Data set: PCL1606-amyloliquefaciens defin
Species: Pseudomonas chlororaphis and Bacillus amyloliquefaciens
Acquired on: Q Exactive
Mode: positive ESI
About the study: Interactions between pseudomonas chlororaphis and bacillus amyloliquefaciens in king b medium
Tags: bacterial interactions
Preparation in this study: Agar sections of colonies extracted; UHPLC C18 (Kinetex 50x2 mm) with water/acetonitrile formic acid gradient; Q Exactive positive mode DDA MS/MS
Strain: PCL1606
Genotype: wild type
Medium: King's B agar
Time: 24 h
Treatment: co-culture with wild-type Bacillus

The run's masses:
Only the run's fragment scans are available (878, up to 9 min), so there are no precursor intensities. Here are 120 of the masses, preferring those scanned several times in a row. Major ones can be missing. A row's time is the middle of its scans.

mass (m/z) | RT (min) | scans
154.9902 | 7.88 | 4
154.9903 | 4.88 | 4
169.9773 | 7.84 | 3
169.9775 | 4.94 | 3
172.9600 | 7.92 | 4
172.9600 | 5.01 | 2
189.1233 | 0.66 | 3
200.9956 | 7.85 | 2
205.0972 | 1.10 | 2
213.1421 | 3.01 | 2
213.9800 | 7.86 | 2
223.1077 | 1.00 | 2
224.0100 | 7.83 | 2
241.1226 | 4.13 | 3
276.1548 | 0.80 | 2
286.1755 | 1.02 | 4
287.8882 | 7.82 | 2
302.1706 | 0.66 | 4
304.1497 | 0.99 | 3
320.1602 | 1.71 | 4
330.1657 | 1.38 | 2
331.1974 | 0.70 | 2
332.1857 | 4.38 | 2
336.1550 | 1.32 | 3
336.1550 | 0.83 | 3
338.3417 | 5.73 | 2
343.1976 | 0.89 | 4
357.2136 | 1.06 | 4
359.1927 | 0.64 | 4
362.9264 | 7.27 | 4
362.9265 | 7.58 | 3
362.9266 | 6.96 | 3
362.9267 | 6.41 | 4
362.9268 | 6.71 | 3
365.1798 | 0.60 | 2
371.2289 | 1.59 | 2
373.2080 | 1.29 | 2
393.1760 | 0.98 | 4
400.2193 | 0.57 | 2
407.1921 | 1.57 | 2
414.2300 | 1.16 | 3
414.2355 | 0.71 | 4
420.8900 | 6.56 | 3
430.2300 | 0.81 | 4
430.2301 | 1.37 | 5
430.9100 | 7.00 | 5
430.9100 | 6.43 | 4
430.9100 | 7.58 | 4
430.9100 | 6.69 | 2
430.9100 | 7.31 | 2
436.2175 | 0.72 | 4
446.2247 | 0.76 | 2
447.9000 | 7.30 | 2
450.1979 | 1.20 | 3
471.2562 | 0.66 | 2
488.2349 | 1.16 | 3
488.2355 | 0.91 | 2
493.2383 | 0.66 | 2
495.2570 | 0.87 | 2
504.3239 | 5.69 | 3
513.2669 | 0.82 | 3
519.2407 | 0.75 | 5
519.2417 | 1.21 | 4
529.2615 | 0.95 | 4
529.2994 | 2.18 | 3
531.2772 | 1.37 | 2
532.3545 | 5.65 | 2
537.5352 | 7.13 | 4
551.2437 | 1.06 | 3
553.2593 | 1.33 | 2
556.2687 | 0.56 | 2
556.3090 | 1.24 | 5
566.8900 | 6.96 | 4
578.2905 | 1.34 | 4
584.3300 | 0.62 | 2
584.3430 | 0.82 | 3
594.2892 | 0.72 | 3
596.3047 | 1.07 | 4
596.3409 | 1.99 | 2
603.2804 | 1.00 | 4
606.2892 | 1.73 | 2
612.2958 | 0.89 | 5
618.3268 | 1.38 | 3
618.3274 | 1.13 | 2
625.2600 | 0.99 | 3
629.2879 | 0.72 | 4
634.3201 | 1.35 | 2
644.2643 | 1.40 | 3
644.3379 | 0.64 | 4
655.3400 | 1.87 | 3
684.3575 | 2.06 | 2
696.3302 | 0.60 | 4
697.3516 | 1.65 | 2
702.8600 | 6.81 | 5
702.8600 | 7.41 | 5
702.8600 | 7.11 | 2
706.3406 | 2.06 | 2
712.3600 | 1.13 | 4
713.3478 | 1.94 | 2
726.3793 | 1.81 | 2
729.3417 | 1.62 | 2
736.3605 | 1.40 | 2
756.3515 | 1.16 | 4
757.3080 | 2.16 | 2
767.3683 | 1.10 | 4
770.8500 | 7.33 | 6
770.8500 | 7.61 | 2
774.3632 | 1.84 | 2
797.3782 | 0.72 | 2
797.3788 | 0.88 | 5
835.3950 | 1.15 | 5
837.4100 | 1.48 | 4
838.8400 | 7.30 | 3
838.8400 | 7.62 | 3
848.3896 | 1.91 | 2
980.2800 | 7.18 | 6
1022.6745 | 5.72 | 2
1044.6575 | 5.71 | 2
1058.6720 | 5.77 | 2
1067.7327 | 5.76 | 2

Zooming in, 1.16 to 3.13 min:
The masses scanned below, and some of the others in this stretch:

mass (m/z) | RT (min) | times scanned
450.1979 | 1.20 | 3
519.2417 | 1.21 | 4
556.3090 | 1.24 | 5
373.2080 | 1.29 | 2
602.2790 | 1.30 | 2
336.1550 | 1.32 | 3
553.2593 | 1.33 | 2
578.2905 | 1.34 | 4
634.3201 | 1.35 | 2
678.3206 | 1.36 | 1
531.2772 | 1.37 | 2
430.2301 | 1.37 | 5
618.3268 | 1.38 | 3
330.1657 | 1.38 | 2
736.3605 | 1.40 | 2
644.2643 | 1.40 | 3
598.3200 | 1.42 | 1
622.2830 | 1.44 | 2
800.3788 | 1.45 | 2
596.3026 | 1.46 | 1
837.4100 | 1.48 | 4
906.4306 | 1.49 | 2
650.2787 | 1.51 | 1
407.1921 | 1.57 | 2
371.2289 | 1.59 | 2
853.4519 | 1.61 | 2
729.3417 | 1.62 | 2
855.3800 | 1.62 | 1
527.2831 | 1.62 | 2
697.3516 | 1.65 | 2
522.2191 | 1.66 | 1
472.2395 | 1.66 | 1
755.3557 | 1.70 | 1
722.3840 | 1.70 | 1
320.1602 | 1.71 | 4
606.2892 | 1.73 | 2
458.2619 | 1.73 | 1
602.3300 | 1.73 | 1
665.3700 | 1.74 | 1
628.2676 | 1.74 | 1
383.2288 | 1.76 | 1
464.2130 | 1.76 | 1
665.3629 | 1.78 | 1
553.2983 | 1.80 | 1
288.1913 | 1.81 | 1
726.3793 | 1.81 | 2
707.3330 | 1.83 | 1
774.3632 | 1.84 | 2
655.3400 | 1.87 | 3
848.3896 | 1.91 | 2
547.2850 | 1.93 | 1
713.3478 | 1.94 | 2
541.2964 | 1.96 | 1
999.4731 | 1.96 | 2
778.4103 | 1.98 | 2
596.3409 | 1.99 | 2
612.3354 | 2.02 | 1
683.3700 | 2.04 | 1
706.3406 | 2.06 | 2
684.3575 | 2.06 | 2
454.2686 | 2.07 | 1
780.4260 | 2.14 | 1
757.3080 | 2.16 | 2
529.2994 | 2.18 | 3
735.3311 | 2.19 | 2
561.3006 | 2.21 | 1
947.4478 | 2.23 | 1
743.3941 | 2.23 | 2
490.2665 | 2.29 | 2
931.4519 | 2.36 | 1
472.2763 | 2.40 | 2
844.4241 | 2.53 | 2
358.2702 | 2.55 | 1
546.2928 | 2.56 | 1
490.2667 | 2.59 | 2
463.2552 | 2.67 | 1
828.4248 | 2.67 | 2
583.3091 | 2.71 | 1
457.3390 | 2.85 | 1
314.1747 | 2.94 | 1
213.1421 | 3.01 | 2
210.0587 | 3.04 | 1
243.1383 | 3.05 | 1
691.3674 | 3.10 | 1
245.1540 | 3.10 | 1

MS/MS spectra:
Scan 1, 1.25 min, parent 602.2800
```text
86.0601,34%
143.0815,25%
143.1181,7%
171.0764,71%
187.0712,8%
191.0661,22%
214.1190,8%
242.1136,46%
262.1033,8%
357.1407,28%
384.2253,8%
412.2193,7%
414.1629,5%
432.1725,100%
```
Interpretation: C24H40N7O11+; most likely C24H39N7O11 as [M+H]+. No structure assigned.
Peaks: 432.1725 = C16H26N5O9+; 414.1629 = C16H24N5O8+; 384.2253 = C17H30N5O5+; 262.1033 = C9H16N3O6+; 242.1136 = C10H16N3O4+; 214.1190 = C9H16N3O3+; 191.0661 = C6H11N2O5+; 187.0712 = C7H11N2O4+; 171.0764 = C7H11N2O3+; 143.1181 = C7H15N2O+; 143.0815 = C6H11N2O2+; 86.0601 = C4H8NO+

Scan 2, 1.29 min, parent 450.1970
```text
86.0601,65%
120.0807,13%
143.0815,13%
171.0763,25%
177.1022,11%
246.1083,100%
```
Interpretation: The ion is C20H28N5O7+.
Peaks: 246.1083 = C9H16N3O5+; 177.1022 = C10H13N2O+; 171.0763 = C7H11N2O3+; 143.0815 = C6H11N2O2+; 120.0807 = C8H10N+; 86.0601 = C4H8NO+

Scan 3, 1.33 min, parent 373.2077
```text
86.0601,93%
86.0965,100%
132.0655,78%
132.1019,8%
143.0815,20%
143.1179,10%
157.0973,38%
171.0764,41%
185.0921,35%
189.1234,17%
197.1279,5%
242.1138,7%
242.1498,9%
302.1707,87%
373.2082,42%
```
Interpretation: C16H29N4O6+; most likely C16H28N4O6 as [M+H]+. No structure assigned.
Peaks: 373.2082 = C16H29N4O6+ (precursor); 302.1707 = C13H24N3O5+; 242.1498 = C11H20N3O3+; 242.1138 = C10H16N3O4+; 197.1279 = C10H17N2O2+; 189.1234 = C8H17N2O3+; 185.0921 = C8H13N2O3+; 171.0764 = C7H11N2O3+; 157.0973 = C7H13N2O2+; 143.1179 = C7H15N2O+; 143.0815 = C6H11N2O2+; 132.1019 = C6H14NO2+; 132.0655 = C5H10NO3+; 86.0965 = C5H12N+; 86.0601 = C4H8NO+
Candidates for C16H28N4O6 [M+H]+, with the chance of each: CC(C)CC(NC(=O)CNC(=O)C(C)N)C(=O)N1CC(O)CC1C(=O)O (in silico), p=0.18; none of these, p=0.82

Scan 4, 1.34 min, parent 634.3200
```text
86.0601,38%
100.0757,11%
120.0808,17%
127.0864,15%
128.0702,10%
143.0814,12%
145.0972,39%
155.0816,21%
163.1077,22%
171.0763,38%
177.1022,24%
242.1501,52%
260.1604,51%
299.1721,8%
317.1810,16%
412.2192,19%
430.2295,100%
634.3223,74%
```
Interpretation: C29H44N7O9+; most likely C29H43N7O9 as [M+H]+. No structure assigned. Likely class: Carboxylic acids and derivatives.
Peaks: 634.3223 = C29H44N7O9+ (precursor); 430.2295 = C18H32N5O7+; 412.2192 = C18H30N5O6+; 299.1721 = C13H23N4O4+; 260.1604 = C11H22N3O4+; 242.1501 = C11H20N3O3+; 177.1022 = C10H13N2O+; 171.0763 = C7H11N2O3+; 163.1077 = C6H15N2O3+; 155.0816 = C7H11N2O2+; 145.0972 = C6H13N2O2+; 143.0814 = C6H11N2O2+; 128.0702 = C6H10NO2+; 127.0864 = C6H11N2O+; 120.0808 = C8H10N+; 100.0757 = C5H10NO+; 86.0601 = C4H8NO+

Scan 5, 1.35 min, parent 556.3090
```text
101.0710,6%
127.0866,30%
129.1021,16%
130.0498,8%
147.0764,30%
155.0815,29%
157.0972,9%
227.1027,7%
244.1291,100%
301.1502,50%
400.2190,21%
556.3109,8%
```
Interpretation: C24H42N7O8+; most likely C24H41N7O8 as [M+H]+. No structure assigned.
Peaks: 556.3109 = C24H42N7O8+ (precursor); 400.2190 = C17H30N5O6+; 301.1502 = C12H21N4O5+; 244.1291 = C10H18N3O4+; 227.1027 = C10H15N2O4+; 157.0972 = C7H13N2O2+; 155.0815 = C7H11N2O2+; 147.0764 = C5H11N2O3+; 130.0498 = C5H8NO3+; 129.1021 = C6H13N2O+; 127.0866 = C6H11N2O+; 101.0710 = C4H9N2O+

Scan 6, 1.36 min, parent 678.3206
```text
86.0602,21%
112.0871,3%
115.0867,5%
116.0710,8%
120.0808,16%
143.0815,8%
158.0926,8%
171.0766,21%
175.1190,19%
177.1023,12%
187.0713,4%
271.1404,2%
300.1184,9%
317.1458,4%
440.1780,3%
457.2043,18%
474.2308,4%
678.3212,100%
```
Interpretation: C29H44N9O10+; most likely C29H43N9O10 as [M+H]+. No structure assigned.
Peaks: 678.3212 = C29H44N9O10+ (precursor); 474.2308 = C18H32N7O8+; 457.2043 = C18H29N6O8+; 300.1184 = C12H18N3O6+; 187.0713 = C7H11N2O4+; 177.1023 = C10H13N2O+; 175.1190 = C6H15N4O2+; 171.0766 = C7H11N2O3+; 158.0926 = C6H12N3O2+; 143.0815 = C6H11N2O2+; 120.0808 = C8H10N+; 116.0710 = C5H10NO2+; 115.0867 = C5H11N2O+; 112.0871 = C5H10N3+; 86.0602 = C4H8NO+
Candidates for C29H43N9O10 [M+H]+, with the chance of each: NCC(=O)NC(Cc1ccccc1)C(=O)N1CC(O)CC1C(=O)NCC(=O)NC(CCC(=O)O)C(=O)NC(CCCN=C(N)N)C(=O)O, p=0.16; none of these, p=0.84

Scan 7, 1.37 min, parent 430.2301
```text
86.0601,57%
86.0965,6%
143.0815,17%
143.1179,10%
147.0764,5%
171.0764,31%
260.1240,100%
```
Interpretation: C18H32N5O7+; most likely C18H31N5O7 as [M+H]+. No structure assigned. Likely class: Carboxylic acids and derivatives.
Peaks: 260.1240 = C10H18N3O5+; 171.0764 = C7H11N2O3+; 147.0764 = C5H11N2O3+; 143.1179 = C7H15N2O+; 143.0815 = C6H11N2O2+; 86.0965 = C5H12N+; 86.0601 = C4H8NO+
Candidates for C18H31N5O7 [M+H]+, with the chance of each: CC(C)CC(NC(=O)CN)C(=O)N1CC(O)CC1C(=O)NCC(=O)NC(C)C(=O)O (in silico), p=0.08; CCC(C)C(NC(=O)CN)C(=O)N1CC(O)CC1C(=O)NCC(=O)NC(C)C(=O)O (in silico), p=0.03; none of these, p=0.89

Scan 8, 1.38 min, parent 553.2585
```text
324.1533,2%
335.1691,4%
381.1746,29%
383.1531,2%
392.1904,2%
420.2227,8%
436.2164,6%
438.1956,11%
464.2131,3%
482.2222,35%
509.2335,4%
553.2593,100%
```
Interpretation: C22H38N6NaO9+; most likely C22H38N6O9 as [M+Na]+. No structure assigned.
Peaks: 553.2593 = C22H38N6NaO9+ (precursor); 482.2222 = C19H33N5NaO8+; 438.1956 = C17H29N5NaO7+; 436.2164 = C18H31N5NaO6+; 324.1533 = C13H23N3NaO5+

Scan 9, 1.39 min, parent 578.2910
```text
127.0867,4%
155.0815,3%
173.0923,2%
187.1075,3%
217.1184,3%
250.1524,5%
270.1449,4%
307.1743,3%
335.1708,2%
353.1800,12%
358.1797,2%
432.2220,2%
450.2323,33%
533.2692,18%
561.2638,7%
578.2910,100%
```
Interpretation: C24H41N7NaO8+; most likely C24H41N7O8 as [M+Na]+. No structure assigned. Likely class: Polypeptides.
Peaks: 578.2910 = C24H41N7NaO8+ (precursor); 561.2638 = C24H38N6NaO8+; 533.2692 = C23H38N6NaO7+; 358.1797 = C11H25N7NaO5+; 353.1800 = C14H26N4NaO5+; 250.1524 = C11H21N3NaO2+; 217.1184 = C9H17N2O4+; 187.1075 = C8H15N2O3+; 173.0923 = C7H13N2O3+; 155.0815 = C7H11N2O2+; 127.0867 = C6H11N2O+

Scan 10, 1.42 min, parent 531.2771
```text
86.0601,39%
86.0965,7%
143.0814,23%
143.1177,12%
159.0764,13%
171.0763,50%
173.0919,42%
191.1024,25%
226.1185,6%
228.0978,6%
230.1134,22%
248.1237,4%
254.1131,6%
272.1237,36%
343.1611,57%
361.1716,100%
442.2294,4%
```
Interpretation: Comes out with scan 8, and the two masses fit one molecule, C22H38N6O9, as [M+Na]+ there and [M+H]+ here. So this ion is probably C22H39N6O9+.
Peaks: 442.2294 = C19H32N5O7+; 361.1716 = C14H25N4O7+; 343.1611 = C14H23N4O6+; 272.1237 = C11H18N3O5+; 254.1131 = C11H16N3O4+; 248.1237 = C9H18N3O5+; 230.1134 = C9H16N3O4+; 228.0978 = C9H14N3O4+; 226.1185 = C10H16N3O3+; 191.1024 = C7H15N2O4+; 173.0919 = C7H13N2O3+; 171.0763 = C7H11N2O3+; 159.0764 = C6H11N2O3+; 143.1177 = C7H15N2O+; 143.0814 = C6H11N2O2+; 86.0965 = C5H12N+; 86.0601 = C4H8NO+

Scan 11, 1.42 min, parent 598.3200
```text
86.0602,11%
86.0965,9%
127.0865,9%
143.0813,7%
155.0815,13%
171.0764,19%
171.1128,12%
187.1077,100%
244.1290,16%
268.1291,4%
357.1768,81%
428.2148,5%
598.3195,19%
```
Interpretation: C26H44N7O9+; most likely C26H43N7O9 as [M+H]+. No structure assigned. Likely class: Polypeptides.
Peaks: 598.3195 = C26H44N7O9+ (precursor); 428.2148 = C18H30N5O7+; 357.1768 = C15H25N4O6+; 268.1291 = C12H18N3O4+; 244.1290 = C10H18N3O4+; 187.1077 = C8H15N2O3+; 171.1128 = C8H15N2O2+; 171.0764 = C7H11N2O3+; 155.0815 = C7H11N2O2+; 143.0813 = C6H11N2O2+; 127.0865 = C6H11N2O+; 86.0965 = C5H12N+; 86.0602 = C4H8NO+

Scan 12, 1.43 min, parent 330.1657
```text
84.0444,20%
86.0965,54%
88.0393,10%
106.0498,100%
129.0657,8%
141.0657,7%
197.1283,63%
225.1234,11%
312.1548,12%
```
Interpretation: The ion is C14H24N3O6+.
Peaks: 312.1548 = C14H22N3O5+; 225.1234 = C11H17N2O3+; 197.1283 = C10H17N2O2+; 141.0657 = C6H9N2O2+; 129.0657 = C5H9N2O2+; 106.0498 = C3H8NO3+; 88.0393 = C3H6NO2+; 86.0965 = C5H12N+; 84.0444 = C4H6NO+
Candidates, with the chance of each: Glu-Leu-Ser, CC(C)CC(NC(=O)C(N)CCC(=O)O)C(=O)NC(CO)C(=O)O as [M+H-H2O]+, p=0.12; CC(C)CC(NC(=O)C1CCC(=O)N1)C(=O)NC(CO)C(=O)O as [M+H]+ (in silico), p=0.07; Glu-Ile-Ser, CCC(C)C(NC(=O)C(N)CCC(=O)O)C(=O)NC(CO)C(=O)O as [M+H-H2O]+, p=0.04; none of these, p=0.77

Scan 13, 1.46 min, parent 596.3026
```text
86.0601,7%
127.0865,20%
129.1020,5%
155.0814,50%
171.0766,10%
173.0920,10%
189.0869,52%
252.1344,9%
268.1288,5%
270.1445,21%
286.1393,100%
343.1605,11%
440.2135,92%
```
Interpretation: C26H42N7O9+; most likely C26H41N7O9 as [M+H]+. No structure assigned.
Peaks: 440.2135 = C19H30N5O7+; 343.1605 = C14H23N4O6+; 286.1393 = C12H20N3O5+; 270.1445 = C12H20N3O4+; 268.1288 = C12H18N3O4+; 252.1344 = C12H18N3O3+; 189.0869 = C7H13N2O4+; 173.0920 = C7H13N2O3+; 171.0766 = C7H11N2O3+; 155.0814 = C7H11N2O2+; 129.1020 = C6H13N2O+; 127.0865 = C6H11N2O+; 86.0601 = C4H8NO+
Candidates for C26H41N7O9 [M+H]+, with the chance of each: CC(C)C(NC(=O)CN)C(=O)N1CCCC1C(=O)NCC(=O)N1CCCC1C(=O)N1CC(O)CC1C(=O)NCC(=O)O (in silico), p=0.16; none of these, p=0.84

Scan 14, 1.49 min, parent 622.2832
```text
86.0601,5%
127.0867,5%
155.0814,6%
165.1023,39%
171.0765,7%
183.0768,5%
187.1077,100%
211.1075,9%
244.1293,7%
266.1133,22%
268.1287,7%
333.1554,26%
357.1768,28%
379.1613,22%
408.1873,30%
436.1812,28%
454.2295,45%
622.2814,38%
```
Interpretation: C27H40N7O10+; most likely C27H39N7O10 as [M+H]+. No structure assigned. Likely class: Polypeptides.
Peaks: 622.2814 = C27H40N7O10+ (precursor); 454.2295 = C20H32N5O7+; 436.1812 = C19H26N5O7+; 268.1287 = C12H18N3O4+; 266.1133 = C12H16N3O4+; 244.1293 = C10H18N3O4+; 211.1075 = C10H15N2O3+; 187.1077 = C8H15N2O3+; 183.0768 = C8H11N2O3+; 171.0765 = C7H11N2O3+; 165.1023 = C9H13N2O+; 155.0814 = C7H11N2O2+; 127.0867 = C6H11N2O+; 86.0601 = C4H8NO+
Candidates for C27H39N7O10 [M+H]+, with the chance of each: CC(NC(=O)C1CCCN1C(=O)CNC(=O)C1CC(O)CN1C(=O)C1CCCN1C(=O)CNC(=O)C1CCC(=O)N1)C(=O)O (in silico), p=0.15; none of these, p=0.85

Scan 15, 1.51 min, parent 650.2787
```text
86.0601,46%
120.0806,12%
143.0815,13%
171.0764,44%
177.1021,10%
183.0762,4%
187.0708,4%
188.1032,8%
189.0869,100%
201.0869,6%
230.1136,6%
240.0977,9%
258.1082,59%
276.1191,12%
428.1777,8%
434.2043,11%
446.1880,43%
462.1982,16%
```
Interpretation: C28H40N7O11+; most likely C28H39N7O11 as [M+H]+. No structure assigned.
Peaks: 446.1880 = C17H28N5O9+; 434.2043 = C20H28N5O6+; 428.1777 = C17H26N5O8+; 276.1191 = C10H18N3O6+; 258.1082 = C10H16N3O5+; 240.0977 = C10H14N3O4+; 230.1136 = C9H16N3O4+; 201.0869 = C8H13N2O4+; 189.0869 = C7H13N2O4+; 188.1032 = C7H14N3O3+; 187.0708 = C7H11N2O4+; 183.0762 = C8H11N2O3+; 177.1021 = C10H13N2O+; 171.0764 = C7H11N2O3+; 143.0815 = C6H11N2O2+; 120.0806 = C8H10N+; 86.0601 = C4H8NO+

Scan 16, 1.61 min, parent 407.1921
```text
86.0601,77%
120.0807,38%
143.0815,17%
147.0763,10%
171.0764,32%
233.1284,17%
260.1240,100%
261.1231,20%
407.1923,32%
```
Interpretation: C19H27N4O6+; most likely C19H26N4O6 as [M+H]+. No structure assigned. Likely class: Carboxylic acids and derivatives.
Peaks: 407.1923 = C19H27N4O6+ (precursor); 261.1231 = C14H17N2O3+; 260.1240 = C10H18N3O5+; 233.1284 = C13H17N2O2+; 171.0764 = C7H11N2O3+; 147.0763 = C5H11N2O3+; 143.0815 = C6H11N2O2+; 120.0807 = C8H10N+; 86.0601 = C4H8NO+
Candidates for C19H26N4O6 [M+H]+, with the chance of each: CC(NC(=O)CNC(=O)C1CC(O)CN1C(=O)C(N)Cc1ccccc1)C(=O)O (in silico), p=0.20; none of these, p=0.80

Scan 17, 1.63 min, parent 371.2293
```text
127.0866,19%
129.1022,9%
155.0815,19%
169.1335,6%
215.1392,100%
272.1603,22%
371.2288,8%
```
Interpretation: C17H31N4O5+; most likely C17H30N4O5 as [M+H]+. No structure assigned. Likely class: Polypeptides.
Peaks: 371.2288 = C17H31N4O5+ (precursor); 272.1603 = C12H22N3O4+; 215.1392 = C10H19N2O3+; 169.1335 = C9H17N2O+; 155.0815 = C7H11N2O2+; 129.1022 = C6H13N2O+; 127.0866 = C6H11N2O+
Candidates for C17H30N4O5 [M+H]+, with the chance of each: CC(C)C(N)C(=O)NCC(=O)N1CCCC1C(=O)NC(C(=O)O)C(C)C (in silico), p=0.22; none of these, p=0.78

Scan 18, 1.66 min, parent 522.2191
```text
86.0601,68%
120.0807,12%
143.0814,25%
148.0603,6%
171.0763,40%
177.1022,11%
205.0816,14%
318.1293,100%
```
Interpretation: C23H32N5O9+; most likely C23H31N5O9 as [M+H]+. No structure assigned. Likely class: Carboxylic acids and derivatives.
Peaks: 318.1293 = C12H20N3O7+; 205.0816 = C7H13N2O5+; 177.1022 = C10H13N2O+; 171.0763 = C7H11N2O3+; 148.0603 = C5H10NO4+; 143.0814 = C6H11N2O2+; 120.0807 = C8H10N+; 86.0601 = C4H8NO+
Candidates for C23H31N5O9 [M+H]+, with the chance of each: NCC(=O)NC(Cc1ccccc1)C(=O)N1CC(O)CC1C(=O)NCC(=O)NC(CCC(=O)O)C(=O)O (in silico), p=0.20; none of these, p=0.80

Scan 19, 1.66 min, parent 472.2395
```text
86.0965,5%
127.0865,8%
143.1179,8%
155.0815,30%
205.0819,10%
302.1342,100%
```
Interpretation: C20H34N5O8+; most likely C20H33N5O8 as [M+H]+. No structure assigned.
Peaks: 302.1342 = C12H20N3O6+; 205.0819 = C7H13N2O5+; 155.0815 = C7H11N2O2+; 143.1179 = C7H15N2O+; 127.0865 = C6H11N2O+; 86.0965 = C5H12N+
Candidates for C20H33N5O8 [M+H]+, with the chance of each: CCC(C)C(NC(=O)CN)C(=O)N1CCCC1C(=O)NCC(=O)NC(CCC(=O)O)C(=O)O (in silico), p=0.05; CC(C)CC(NC(=O)CN)C(=O)N1CCCC1C(=O)NCC(=O)NC(CCC(=O)O)C(=O)O (in silico), p=0.05; none of these, p=0.90

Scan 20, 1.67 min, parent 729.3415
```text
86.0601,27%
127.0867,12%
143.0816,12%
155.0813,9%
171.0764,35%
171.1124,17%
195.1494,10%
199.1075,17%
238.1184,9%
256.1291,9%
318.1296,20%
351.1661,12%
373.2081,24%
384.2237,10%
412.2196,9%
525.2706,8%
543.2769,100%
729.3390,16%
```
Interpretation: C30H49N8O13+; most likely C30H48N8O13 as [M+H]+. No structure assigned.
Peaks: 729.3390 = C30H49N8O13+ (precursor); 318.1296 = C12H20N3O7+; 256.1291 = C11H18N3O4+; 238.1184 = C11H16N3O3+; 199.1075 = C9H15N2O3+; 195.1494 = C11H19N2O+; 171.1124 = C8H15N2O2+; 171.0764 = C7H11N2O3+; 155.0813 = C7H11N2O2+; 143.0816 = C6H11N2O2+; 127.0867 = C6H11N2O+; 86.0601 = C4H8NO+

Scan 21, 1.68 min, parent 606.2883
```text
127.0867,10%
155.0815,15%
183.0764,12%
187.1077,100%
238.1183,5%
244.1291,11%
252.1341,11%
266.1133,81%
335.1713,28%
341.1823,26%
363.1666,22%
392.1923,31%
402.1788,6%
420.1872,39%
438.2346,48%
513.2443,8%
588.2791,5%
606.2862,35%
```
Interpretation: C27H40N7O9+; most likely C27H39N7O9 as [M+H]+. No structure assigned. Likely class: Polypeptides.
Peaks: 606.2862 = C27H40N7O9+ (precursor); 588.2791 = C27H38N7O8+; 513.2443 = C25H33N6O6+; 438.2346 = C20H32N5O6+; 420.1872 = C19H26N5O6+; 266.1133 = C12H16N3O4+; 252.1341 = C12H18N3O3+; 244.1291 = C10H18N3O4+; 238.1183 = C11H16N3O3+; 187.1077 = C8H15N2O3+; 183.0764 = C8H11N2O3+; 155.0815 = C7H11N2O2+; 127.0867 = C6H11N2O+
Candidates for C27H39N7O9 [M+H]+, with the chance of each: CC(NC(=O)C1CCCN1C(=O)CNC(=O)C1CCCN1C(=O)C1CCCN1C(=O)CNC(=O)C1CCC(=O)N1)C(=O)O (in silico), p=0.22; none of these, p=0.78

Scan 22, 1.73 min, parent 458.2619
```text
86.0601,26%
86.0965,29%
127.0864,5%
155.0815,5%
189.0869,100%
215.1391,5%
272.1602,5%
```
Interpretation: C20H36N5O7+; most likely C20H35N5O7 as [M+H]+. No structure assigned. Likely class: Carboxylic acids and derivatives.
Peaks: 272.1602 = C12H22N3O4+; 215.1391 = C10H19N2O3+; 189.0869 = C7H13N2O4+; 155.0815 = C7H11N2O2+; 127.0864 = C6H11N2O+; 86.0965 = C5H12N+; 86.0601 = C4H8NO+

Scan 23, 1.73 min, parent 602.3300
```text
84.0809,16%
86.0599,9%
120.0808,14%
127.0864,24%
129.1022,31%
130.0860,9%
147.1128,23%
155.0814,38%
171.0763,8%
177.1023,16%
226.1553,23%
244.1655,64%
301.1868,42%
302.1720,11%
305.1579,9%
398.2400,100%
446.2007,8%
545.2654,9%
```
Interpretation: C29H44N7O7+; most likely C29H43N7O7 as [M+H]+. No structure assigned. Likely class: Polypeptides.
Peaks: 398.2400 = C18H32N5O5+; 305.1579 = C10H21N6O5+; 301.1868 = C13H25N4O4+; 244.1655 = C11H22N3O3+; 226.1553 = C11H20N3O2+; 177.1023 = C10H13N2O+; 171.0763 = C7H11N2O3+; 155.0814 = C7H11N2O2+; 147.1128 = C6H15N2O2+; 130.0860 = C6H12NO2+; 129.1022 = C6H13N2O+; 127.0864 = C6H11N2O+; 120.0808 = C8H10N+; 86.0599 = C4H8NO+; 84.0809 = C5H10N+
Candidates for C29H43N7O7 [M+H]+, with the chance of each: NCCCCC(NC(=O)C1CCCN1C(=O)CNC(=O)C1CCCN1C(=O)C(Cc1ccccc1)NC(=O)CN)C(=O)O (in silico), p=0.22; none of these, p=0.78

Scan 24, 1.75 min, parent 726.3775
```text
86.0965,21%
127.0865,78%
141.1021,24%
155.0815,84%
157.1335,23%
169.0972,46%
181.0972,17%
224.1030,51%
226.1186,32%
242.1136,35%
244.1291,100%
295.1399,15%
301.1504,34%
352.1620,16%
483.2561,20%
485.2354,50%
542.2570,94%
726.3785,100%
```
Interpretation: C31H52N9O11+; most likely C31H51N9O11 as [M+H]+. No structure assigned.
Peaks: 726.3785 = C31H52N9O11+ (precursor); 542.2570 = C22H36N7O9+; 485.2354 = C20H33N6O8+; 244.1291 = C10H18N3O4+; 242.1136 = C10H16N3O4+; 226.1186 = C10H16N3O3+; 224.1030 = C10H14N3O3+; 181.0972 = C9H13N2O2+; 169.0972 = C8H13N2O2+; 157.1335 = C8H17N2O+; 155.0815 = C7H11N2O2+; 141.1021 = C7H13N2O+; 127.0865 = C6H11N2O+; 86.0965 = C5H12N+

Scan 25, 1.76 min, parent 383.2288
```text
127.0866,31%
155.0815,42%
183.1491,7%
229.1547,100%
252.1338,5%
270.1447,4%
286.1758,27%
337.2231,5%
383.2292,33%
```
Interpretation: C18H31N4O5+; most likely C18H30N4O5 as [M+H]+. No structure assigned. Likely class: Polypeptides.
Peaks: 383.2292 = C18H31N4O5+ (precursor); 337.2231 = C17H29N4O3+; 286.1758 = C13H24N3O4+; 270.1447 = C12H20N3O4+; 252.1338 = C12H18N3O3+; 229.1547 = C11H21N2O3+; 183.1491 = C10H19N2O+; 155.0815 = C7H11N2O2+; 127.0866 = C6H11N2O+
Candidates for C18H30N4O5 [M+H]+, with the chance of each: CCC(C)C(NC(=O)C1CCCN1C(=O)CNC(=O)C1CCCN1)C(=O)O (in silico), p=0.09; CC(C)CC(NC(=O)C1CCCN1C(=O)CNC(=O)C1CCCN1)C(=O)O (in silico), p=0.05; none of these, p=0.86

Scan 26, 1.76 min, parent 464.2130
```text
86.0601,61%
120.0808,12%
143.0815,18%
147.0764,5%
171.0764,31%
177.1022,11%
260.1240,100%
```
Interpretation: C21H30N5O7+; most likely C21H29N5O7 as [M+H]+. No structure assigned. Likely class: Carboxylic acids and derivatives.
Peaks: 260.1240 = C10H18N3O5+; 177.1022 = C10H13N2O+; 171.0764 = C7H11N2O3+; 147.0764 = C5H11N2O3+; 143.0815 = C6H11N2O2+; 120.0808 = C8H10N+; 86.0601 = C4H8NO+
Candidates for C21H29N5O7 [M+H]+, with the chance of each: CC(NC(=O)CNC(=O)C1CC(O)CN1C(=O)C(Cc1ccccc1)NC(=O)CN)C(=O)O (in silico), p=0.22; none of these, p=0.78

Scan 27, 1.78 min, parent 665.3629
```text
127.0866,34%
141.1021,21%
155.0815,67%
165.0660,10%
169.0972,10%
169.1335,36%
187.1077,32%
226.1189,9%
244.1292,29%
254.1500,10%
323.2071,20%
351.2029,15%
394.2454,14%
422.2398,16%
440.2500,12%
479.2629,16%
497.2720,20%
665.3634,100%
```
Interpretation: C30H49N8O9+; most likely C30H48N8O9 as [M+H]+. No structure assigned. Likely class: Polypeptides.
Peaks: 665.3634 = C30H49N8O9+ (precursor); 497.2720 = C22H37N6O7+; 440.2500 = C20H34N5O6+; 254.1500 = C12H20N3O3+; 244.1292 = C10H18N3O4+; 226.1189 = C10H16N3O3+; 187.1077 = C8H15N2O3+; 169.1335 = C9H17N2O+; 169.0972 = C8H13N2O2+; 165.0660 = C8H9N2O2+; 155.0815 = C7H11N2O2+; 141.1021 = C7H13N2O+; 127.0866 = C6H11N2O+
Candidates for C30H48N8O9 [M+H]+, with the chance of each: CC(N)C(=O)N1CCCC1C(=O)NCC(=O)N1CCCC1C(=O)NC(C(=O)NCC(=O)N1CCCC1C(=O)NC(C)C(=O)O)C(C)C (in silico), p=0.22; none of these, p=0.78

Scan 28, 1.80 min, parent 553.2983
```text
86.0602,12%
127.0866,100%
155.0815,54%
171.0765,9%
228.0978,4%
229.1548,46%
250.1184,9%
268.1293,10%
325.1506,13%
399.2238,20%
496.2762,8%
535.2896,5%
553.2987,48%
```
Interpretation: C25H41N6O8+; most likely C25H40N6O8 as [M+H]+. No structure assigned. Likely class: Polypeptides.
Peaks: 553.2987 = C25H41N6O8+ (precursor); 535.2896 = C25H39N6O7+; 496.2762 = C23H38N5O7+; 399.2238 = C18H31N4O6+; 325.1506 = C14H21N4O5+; 268.1293 = C12H18N3O4+; 250.1184 = C12H16N3O3+; 229.1548 = C11H21N2O3+; 228.0978 = C9H14N3O4+; 171.0765 = C7H11N2O3+; 155.0815 = C7H11N2O2+; 127.0866 = C6H11N2O+; 86.0602 = C4H8NO+
Candidates for C25H40N6O8 [M+H]+, with the chance of each: CCC(C)C(NC(=O)C1CCCN1C(=O)CNC(=O)C1CC(O)CN1C(=O)C1CCCN1C(=O)CN)C(=O)O (in silico), p=0.09; CC(C)CC(NC(=O)C1CCCN1C(=O)CNC(=O)C1CC(O)CN1C(=O)C1CCCN1C(=O)CN)C(=O)O (in silico), p=0.03; none of these, p=0.88

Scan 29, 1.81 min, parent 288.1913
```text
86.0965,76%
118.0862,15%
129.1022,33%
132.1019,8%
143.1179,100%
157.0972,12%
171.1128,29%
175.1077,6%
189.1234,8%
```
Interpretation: C13H26N3O4+; most likely C13H25N3O4 as [M+H]+. No structure assigned.
Peaks: 189.1234 = C8H17N2O3+; 175.1077 = C7H15N2O3+; 171.1128 = C8H15N2O2+; 157.0972 = C7H13N2O2+; 143.1179 = C7H15N2O+; 132.1019 = C6H14NO2+; 129.1022 = C6H13N2O+; 118.0862 = C5H12NO2+; 86.0965 = C5H12N+
Candidates for C13H25N3O4 [M+H]+, with the chance of each: Gly-Ile-Val, CCC(C)C(NC(=O)CN)C(=O)NC(C(=O)O)C(C)C, p=0.23; Gly-Leu-Val, CC(C)CC(NC(=O)CN)C(=O)NC(C(=O)O)C(C)C, p=0.07; none of these, p=0.70

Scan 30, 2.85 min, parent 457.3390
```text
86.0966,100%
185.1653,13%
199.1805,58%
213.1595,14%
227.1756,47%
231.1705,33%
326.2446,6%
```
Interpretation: C23H45N4O5+; most likely C23H44N4O5 as [M+H]+. No structure assigned.
Peaks: 326.2446 = C17H32N3O3+; 231.1705 = C11H23N2O3+; 227.1756 = C12H23N2O2+; 213.1595 = C11H21N2O2+; 199.1805 = C11H23N2O+; 185.1653 = C10H21N2O+; 86.0966 = C5H12N+

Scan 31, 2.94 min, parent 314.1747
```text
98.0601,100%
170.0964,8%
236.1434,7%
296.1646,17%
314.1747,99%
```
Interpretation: The ion is C19H24NO3+.
Peaks: 314.1747 = C19H24NO3+ (precursor); 296.1646 = C19H22NO2+; 236.1434 = C17H18N+; 170.0964 = C12H12N+; 98.0601 = C5H8NO+

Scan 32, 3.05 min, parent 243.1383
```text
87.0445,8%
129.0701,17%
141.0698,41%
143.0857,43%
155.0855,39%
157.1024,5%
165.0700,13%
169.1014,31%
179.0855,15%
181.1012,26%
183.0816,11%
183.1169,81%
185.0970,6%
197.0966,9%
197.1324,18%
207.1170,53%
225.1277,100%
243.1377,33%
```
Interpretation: The ion is C16H19O2+.
Peaks: 243.1377 = C16H19O2+ (precursor); 225.1277 = C16H17O+; 207.1170 = C16H15+; 197.1324 = C15H17+; 197.0966 = C14H13O+; 185.0970 = C13H13O+; 183.1169 = C14H15+; 181.1012 = C14H13+; 179.0855 = C14H11+; 169.1014 = C13H13+; 165.0700 = C13H9+; 155.0855 = C12H11+; 143.0857 = C11H11+; 141.0698 = C11H9+; 129.0701 = C10H9+; 87.0445 = C4H7O2+

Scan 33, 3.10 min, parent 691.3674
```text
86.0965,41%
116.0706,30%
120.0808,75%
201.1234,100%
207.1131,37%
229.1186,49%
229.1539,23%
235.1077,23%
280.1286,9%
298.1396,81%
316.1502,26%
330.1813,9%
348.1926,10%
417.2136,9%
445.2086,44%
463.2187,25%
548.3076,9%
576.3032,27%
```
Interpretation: C33H51N6O10+; most likely C33H50N6O10 as [M+H]+. No structure assigned. Likely class: Polypeptides.
Peaks: 576.3032 = C28H42N5O8+; 548.3076 = C27H42N5O7+; 463.2187 = C22H31N4O7+; 348.1926 = C18H26N3O4+; 330.1813 = C18H24N3O3+; 316.1502 = C13H22N3O6+; 298.1396 = C13H20N3O5+; 280.1286 = C13H18N3O4+; 235.1077 = C12H15N2O3+; 229.1539 = C11H21N2O3+; 229.1186 = C10H17N2O4+; 207.1131 = C11H15N2O2+; 201.1234 = C9H17N2O3+; 120.0808 = C8H10N+; 116.0706 = C5H10NO2+; 86.0965 = C5H12N+

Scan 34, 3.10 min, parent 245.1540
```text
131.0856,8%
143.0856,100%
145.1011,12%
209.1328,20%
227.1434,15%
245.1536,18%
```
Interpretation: The ion is C16H21O2+.
Peaks: 245.1536 = C16H21O2+ (precursor); 227.1434 = C16H19O+; 209.1328 = C16H17+; 145.1011 = C11H13+; 143.0856 = C11H11+; 131.0856 = C10H11+

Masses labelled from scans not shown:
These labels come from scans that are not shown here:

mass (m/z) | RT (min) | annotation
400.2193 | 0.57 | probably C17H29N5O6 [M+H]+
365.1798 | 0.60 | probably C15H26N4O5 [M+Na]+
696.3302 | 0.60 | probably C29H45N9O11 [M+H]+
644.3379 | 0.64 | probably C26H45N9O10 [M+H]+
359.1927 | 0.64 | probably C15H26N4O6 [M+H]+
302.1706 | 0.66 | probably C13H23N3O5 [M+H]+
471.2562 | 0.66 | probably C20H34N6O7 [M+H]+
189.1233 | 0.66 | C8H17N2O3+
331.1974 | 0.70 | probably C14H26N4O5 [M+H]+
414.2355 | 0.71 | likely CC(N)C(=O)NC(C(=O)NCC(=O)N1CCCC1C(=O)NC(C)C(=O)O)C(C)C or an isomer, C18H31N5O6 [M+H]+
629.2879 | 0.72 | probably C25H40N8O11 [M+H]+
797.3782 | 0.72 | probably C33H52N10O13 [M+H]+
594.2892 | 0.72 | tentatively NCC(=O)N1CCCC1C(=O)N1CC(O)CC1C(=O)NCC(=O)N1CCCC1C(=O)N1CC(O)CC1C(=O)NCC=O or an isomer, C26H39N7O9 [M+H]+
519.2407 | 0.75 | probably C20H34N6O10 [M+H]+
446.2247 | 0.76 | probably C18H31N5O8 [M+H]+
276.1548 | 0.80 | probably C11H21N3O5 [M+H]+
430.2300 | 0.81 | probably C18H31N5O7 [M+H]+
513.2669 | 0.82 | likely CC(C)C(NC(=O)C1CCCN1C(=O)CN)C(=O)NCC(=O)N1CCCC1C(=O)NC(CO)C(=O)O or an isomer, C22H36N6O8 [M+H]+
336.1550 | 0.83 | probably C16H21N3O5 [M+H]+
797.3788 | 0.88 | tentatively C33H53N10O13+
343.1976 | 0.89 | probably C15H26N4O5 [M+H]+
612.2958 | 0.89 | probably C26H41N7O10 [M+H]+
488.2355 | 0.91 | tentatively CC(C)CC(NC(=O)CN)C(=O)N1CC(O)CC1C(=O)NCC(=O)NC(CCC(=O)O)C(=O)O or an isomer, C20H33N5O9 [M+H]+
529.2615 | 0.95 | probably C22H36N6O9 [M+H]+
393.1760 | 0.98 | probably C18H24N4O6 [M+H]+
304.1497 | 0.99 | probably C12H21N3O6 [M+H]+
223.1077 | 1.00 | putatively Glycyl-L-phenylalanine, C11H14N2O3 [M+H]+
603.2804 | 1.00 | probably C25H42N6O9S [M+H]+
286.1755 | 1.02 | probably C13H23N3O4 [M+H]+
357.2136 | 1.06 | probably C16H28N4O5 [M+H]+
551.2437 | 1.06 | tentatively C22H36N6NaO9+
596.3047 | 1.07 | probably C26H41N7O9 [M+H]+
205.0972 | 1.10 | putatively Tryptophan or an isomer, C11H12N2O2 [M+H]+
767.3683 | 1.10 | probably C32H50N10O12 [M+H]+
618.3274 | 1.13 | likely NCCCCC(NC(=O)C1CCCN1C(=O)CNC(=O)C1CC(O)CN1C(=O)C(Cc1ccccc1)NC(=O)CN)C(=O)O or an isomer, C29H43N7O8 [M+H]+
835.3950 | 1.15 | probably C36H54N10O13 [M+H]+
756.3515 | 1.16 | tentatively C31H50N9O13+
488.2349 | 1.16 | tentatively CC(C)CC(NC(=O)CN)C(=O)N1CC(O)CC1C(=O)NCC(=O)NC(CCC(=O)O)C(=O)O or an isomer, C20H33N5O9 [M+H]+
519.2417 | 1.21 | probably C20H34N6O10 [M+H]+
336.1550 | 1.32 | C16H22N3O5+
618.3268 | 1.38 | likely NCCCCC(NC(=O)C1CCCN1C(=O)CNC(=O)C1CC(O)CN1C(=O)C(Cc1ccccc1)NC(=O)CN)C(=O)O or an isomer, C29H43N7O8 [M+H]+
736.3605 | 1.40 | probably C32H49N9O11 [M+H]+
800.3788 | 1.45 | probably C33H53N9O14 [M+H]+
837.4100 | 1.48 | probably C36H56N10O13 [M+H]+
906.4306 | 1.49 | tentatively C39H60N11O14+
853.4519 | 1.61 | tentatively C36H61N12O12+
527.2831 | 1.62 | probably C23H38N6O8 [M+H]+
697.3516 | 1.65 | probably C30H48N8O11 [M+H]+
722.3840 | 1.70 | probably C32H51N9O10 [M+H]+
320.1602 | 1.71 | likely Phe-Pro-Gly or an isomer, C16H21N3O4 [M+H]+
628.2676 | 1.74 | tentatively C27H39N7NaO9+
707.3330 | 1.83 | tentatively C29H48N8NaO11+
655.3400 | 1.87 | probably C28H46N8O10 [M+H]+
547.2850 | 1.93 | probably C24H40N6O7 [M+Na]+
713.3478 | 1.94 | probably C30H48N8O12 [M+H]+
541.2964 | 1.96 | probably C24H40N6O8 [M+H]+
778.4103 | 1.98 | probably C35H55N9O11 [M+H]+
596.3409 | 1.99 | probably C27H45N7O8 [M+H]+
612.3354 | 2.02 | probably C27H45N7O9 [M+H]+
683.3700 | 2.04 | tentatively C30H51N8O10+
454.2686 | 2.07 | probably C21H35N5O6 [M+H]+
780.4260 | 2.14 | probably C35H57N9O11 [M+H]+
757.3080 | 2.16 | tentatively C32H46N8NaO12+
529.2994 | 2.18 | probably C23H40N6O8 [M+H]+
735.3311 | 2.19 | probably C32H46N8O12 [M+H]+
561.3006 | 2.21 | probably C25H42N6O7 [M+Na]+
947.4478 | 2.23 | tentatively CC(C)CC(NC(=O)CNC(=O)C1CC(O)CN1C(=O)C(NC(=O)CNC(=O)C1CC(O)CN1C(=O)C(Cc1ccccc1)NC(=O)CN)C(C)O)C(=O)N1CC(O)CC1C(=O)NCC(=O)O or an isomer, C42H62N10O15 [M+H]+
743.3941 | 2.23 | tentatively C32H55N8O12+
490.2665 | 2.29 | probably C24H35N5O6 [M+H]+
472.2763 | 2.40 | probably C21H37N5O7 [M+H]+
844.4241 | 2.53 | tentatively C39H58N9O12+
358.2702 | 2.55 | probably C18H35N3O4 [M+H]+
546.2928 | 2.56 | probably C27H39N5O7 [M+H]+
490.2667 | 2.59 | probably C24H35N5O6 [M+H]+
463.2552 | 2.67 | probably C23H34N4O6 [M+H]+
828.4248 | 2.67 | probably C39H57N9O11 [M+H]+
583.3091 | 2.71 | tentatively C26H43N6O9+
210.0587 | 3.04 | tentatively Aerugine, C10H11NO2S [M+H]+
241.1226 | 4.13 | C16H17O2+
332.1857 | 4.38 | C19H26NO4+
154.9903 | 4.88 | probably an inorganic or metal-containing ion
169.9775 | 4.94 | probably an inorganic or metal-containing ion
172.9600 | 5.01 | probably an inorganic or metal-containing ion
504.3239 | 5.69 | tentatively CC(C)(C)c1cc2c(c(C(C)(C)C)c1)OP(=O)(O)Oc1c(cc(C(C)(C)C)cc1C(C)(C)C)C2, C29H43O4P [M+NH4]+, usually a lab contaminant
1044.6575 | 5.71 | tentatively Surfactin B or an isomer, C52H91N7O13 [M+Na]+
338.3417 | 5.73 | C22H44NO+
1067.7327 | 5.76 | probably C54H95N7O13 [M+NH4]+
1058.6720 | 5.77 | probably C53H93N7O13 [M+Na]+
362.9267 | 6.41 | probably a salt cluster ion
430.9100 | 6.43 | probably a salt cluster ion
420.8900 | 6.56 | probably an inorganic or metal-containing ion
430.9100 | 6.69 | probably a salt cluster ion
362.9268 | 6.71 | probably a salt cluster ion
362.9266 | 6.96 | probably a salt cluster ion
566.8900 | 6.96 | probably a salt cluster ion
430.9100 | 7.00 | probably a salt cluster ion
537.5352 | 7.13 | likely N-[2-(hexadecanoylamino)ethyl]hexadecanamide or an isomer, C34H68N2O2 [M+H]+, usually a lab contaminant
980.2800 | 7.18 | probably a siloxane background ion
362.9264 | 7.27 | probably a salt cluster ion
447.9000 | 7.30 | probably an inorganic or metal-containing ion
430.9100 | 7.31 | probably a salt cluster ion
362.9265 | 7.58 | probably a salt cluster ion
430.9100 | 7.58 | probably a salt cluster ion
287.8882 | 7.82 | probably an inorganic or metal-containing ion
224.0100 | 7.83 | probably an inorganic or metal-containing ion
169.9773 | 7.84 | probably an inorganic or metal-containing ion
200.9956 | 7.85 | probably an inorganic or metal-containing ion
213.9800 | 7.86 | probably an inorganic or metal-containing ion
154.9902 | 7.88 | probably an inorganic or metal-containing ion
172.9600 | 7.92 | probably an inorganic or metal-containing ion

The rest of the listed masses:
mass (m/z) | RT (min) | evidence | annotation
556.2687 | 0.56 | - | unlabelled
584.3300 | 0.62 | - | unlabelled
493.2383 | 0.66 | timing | probably [M+Na]+ of the molecule that gives 471.2562 (C20H34N6O7)
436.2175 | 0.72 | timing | probably [M+Na]+ of the molecule that gives 414.2355 (C18H31N5O6)
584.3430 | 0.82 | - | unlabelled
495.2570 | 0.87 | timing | probably [M+H-H2O]+ of the molecule that gives 513.2669 (C22H36N6O8)
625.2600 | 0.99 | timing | probably [M+Na]+ of the molecule that gives 603.2804 (C25H42N6O9S)
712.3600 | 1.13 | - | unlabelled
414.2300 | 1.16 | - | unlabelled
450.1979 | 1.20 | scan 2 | C20H28N5O7+
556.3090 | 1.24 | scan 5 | probably C24H41N7O8 [M+H]+
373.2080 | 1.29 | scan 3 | probably C16H28N4O6 [M+H]+
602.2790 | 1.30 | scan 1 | probably C24H39N7O11 [M+H]+
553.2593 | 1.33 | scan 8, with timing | probably [M+Na]+ of the molecule that gives 531.2772 (C22H38N6O9)
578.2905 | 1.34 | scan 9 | probably C24H41N7O8 [M+Na]+
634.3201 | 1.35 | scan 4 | probably C29H43N7O9 [M+H]+
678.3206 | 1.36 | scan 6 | probably C29H43N9O10 [M+H]+
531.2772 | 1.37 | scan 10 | probably C22H38N6O9 [M+H]+
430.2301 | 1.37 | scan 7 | probably C18H31N5O7 [M+H]+
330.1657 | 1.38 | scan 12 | C14H24N3O6+
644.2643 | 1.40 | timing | probably [M+Na]+ of the molecule that gives 622.2830 (C27H39N7O10)
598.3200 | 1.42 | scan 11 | probably C26H43N7O9 [M+H]+
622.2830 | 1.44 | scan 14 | probably C27H39N7O10 [M+H]+
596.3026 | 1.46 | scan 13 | probably C26H41N7O9 [M+H]+
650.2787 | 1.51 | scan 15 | probably C28H39N7O11 [M+H]+
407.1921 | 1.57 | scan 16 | probably C19H26N4O6 [M+H]+
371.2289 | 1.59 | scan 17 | probably C17H30N4O5 [M+H]+
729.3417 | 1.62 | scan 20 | probably C30H48N8O13 [M+H]+
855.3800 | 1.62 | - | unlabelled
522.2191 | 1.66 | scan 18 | probably C23H31N5O9 [M+H]+
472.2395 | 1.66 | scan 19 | probably C20H33N5O8 [M+H]+
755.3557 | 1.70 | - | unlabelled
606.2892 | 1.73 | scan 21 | probably C27H39N7O9 [M+H]+
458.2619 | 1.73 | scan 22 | probably C20H35N5O7 [M+H]+
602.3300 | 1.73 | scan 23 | probably C29H43N7O7 [M+H]+
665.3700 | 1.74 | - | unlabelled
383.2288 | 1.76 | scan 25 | probably C18H30N4O5 [M+H]+
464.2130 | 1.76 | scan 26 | probably C21H29N5O7 [M+H]+
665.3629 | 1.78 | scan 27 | probably C30H48N8O9 [M+H]+
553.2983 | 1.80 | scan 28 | probably C25H40N6O8 [M+H]+
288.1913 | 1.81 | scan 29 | probably C13H25N3O4 [M+H]+
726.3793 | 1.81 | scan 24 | probably C31H51N9O11 [M+H]+
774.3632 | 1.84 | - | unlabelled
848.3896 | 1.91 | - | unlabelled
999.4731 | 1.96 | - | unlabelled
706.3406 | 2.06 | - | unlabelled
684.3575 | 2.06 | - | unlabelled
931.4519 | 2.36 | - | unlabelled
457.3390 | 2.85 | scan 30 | probably C23H44N4O5 [M+H]+
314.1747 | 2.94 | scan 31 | C19H24NO3+
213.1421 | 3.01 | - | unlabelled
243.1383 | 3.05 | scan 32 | C16H19O2+
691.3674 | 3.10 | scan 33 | probably C33H50N6O10 [M+H]+
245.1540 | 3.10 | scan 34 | C16H21O2+
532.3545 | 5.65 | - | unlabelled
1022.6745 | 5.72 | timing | probably [M+H]+ of the molecule that gives 1044.6575 (tentatively Surfactin B or an isomer)
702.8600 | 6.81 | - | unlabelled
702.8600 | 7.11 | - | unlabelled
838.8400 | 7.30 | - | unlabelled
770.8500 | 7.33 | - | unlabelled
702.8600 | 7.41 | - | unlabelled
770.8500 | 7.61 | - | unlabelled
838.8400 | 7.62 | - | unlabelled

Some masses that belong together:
- At 0.66 min, 2 masses probably come from one molecule, C20H34N6O7: 471.2562 [M+H]+ and 493.2383 [M+Na]+.
- At 0.71 min, 2 masses probably come from one molecule, likely CC(N)C(=O)NC(C(=O)NCC(=O)N1CCCC1C(=O)NC(C)C(=O)O)C(C)C or an isomer (C18H31N5O6): 414.2355 [M+H]+ and 436.2175 [M+Na]+.
- At 0.82 min, 2 masses probably come from one molecule, likely CC(C)C(NC(=O)C1CCCN1C(=O)CN)C(=O)NCC(=O)N1CCCC1C(=O)NC(CO)C(=O)O or an isomer (C22H36N6O8): 513.2669 [M+H]+ and 495.2570 [M+H-H2O]+.
- At 1.00 min, 2 masses probably come from one molecule, C25H42N6O9S: 603.2804 [M+H]+ and 625.2600 [M+Na]+.
- At 1.37 min, 2 masses probably come from one molecule, C22H38N6O9: 531.2772 [M+H]+ and 553.2593 [M+Na]+.
- At 1.44 min, 2 masses probably come from one molecule, C27H39N7O10: 622.2830 [M+H]+ and 644.2643 [M+Na]+.
- At 5.71 min, 2 masses probably come from one molecule, tentatively Surfactin B or an isomer (C52H91N7O13): 1044.6575 [M+Na]+ and 1022.6745 [M+H]+.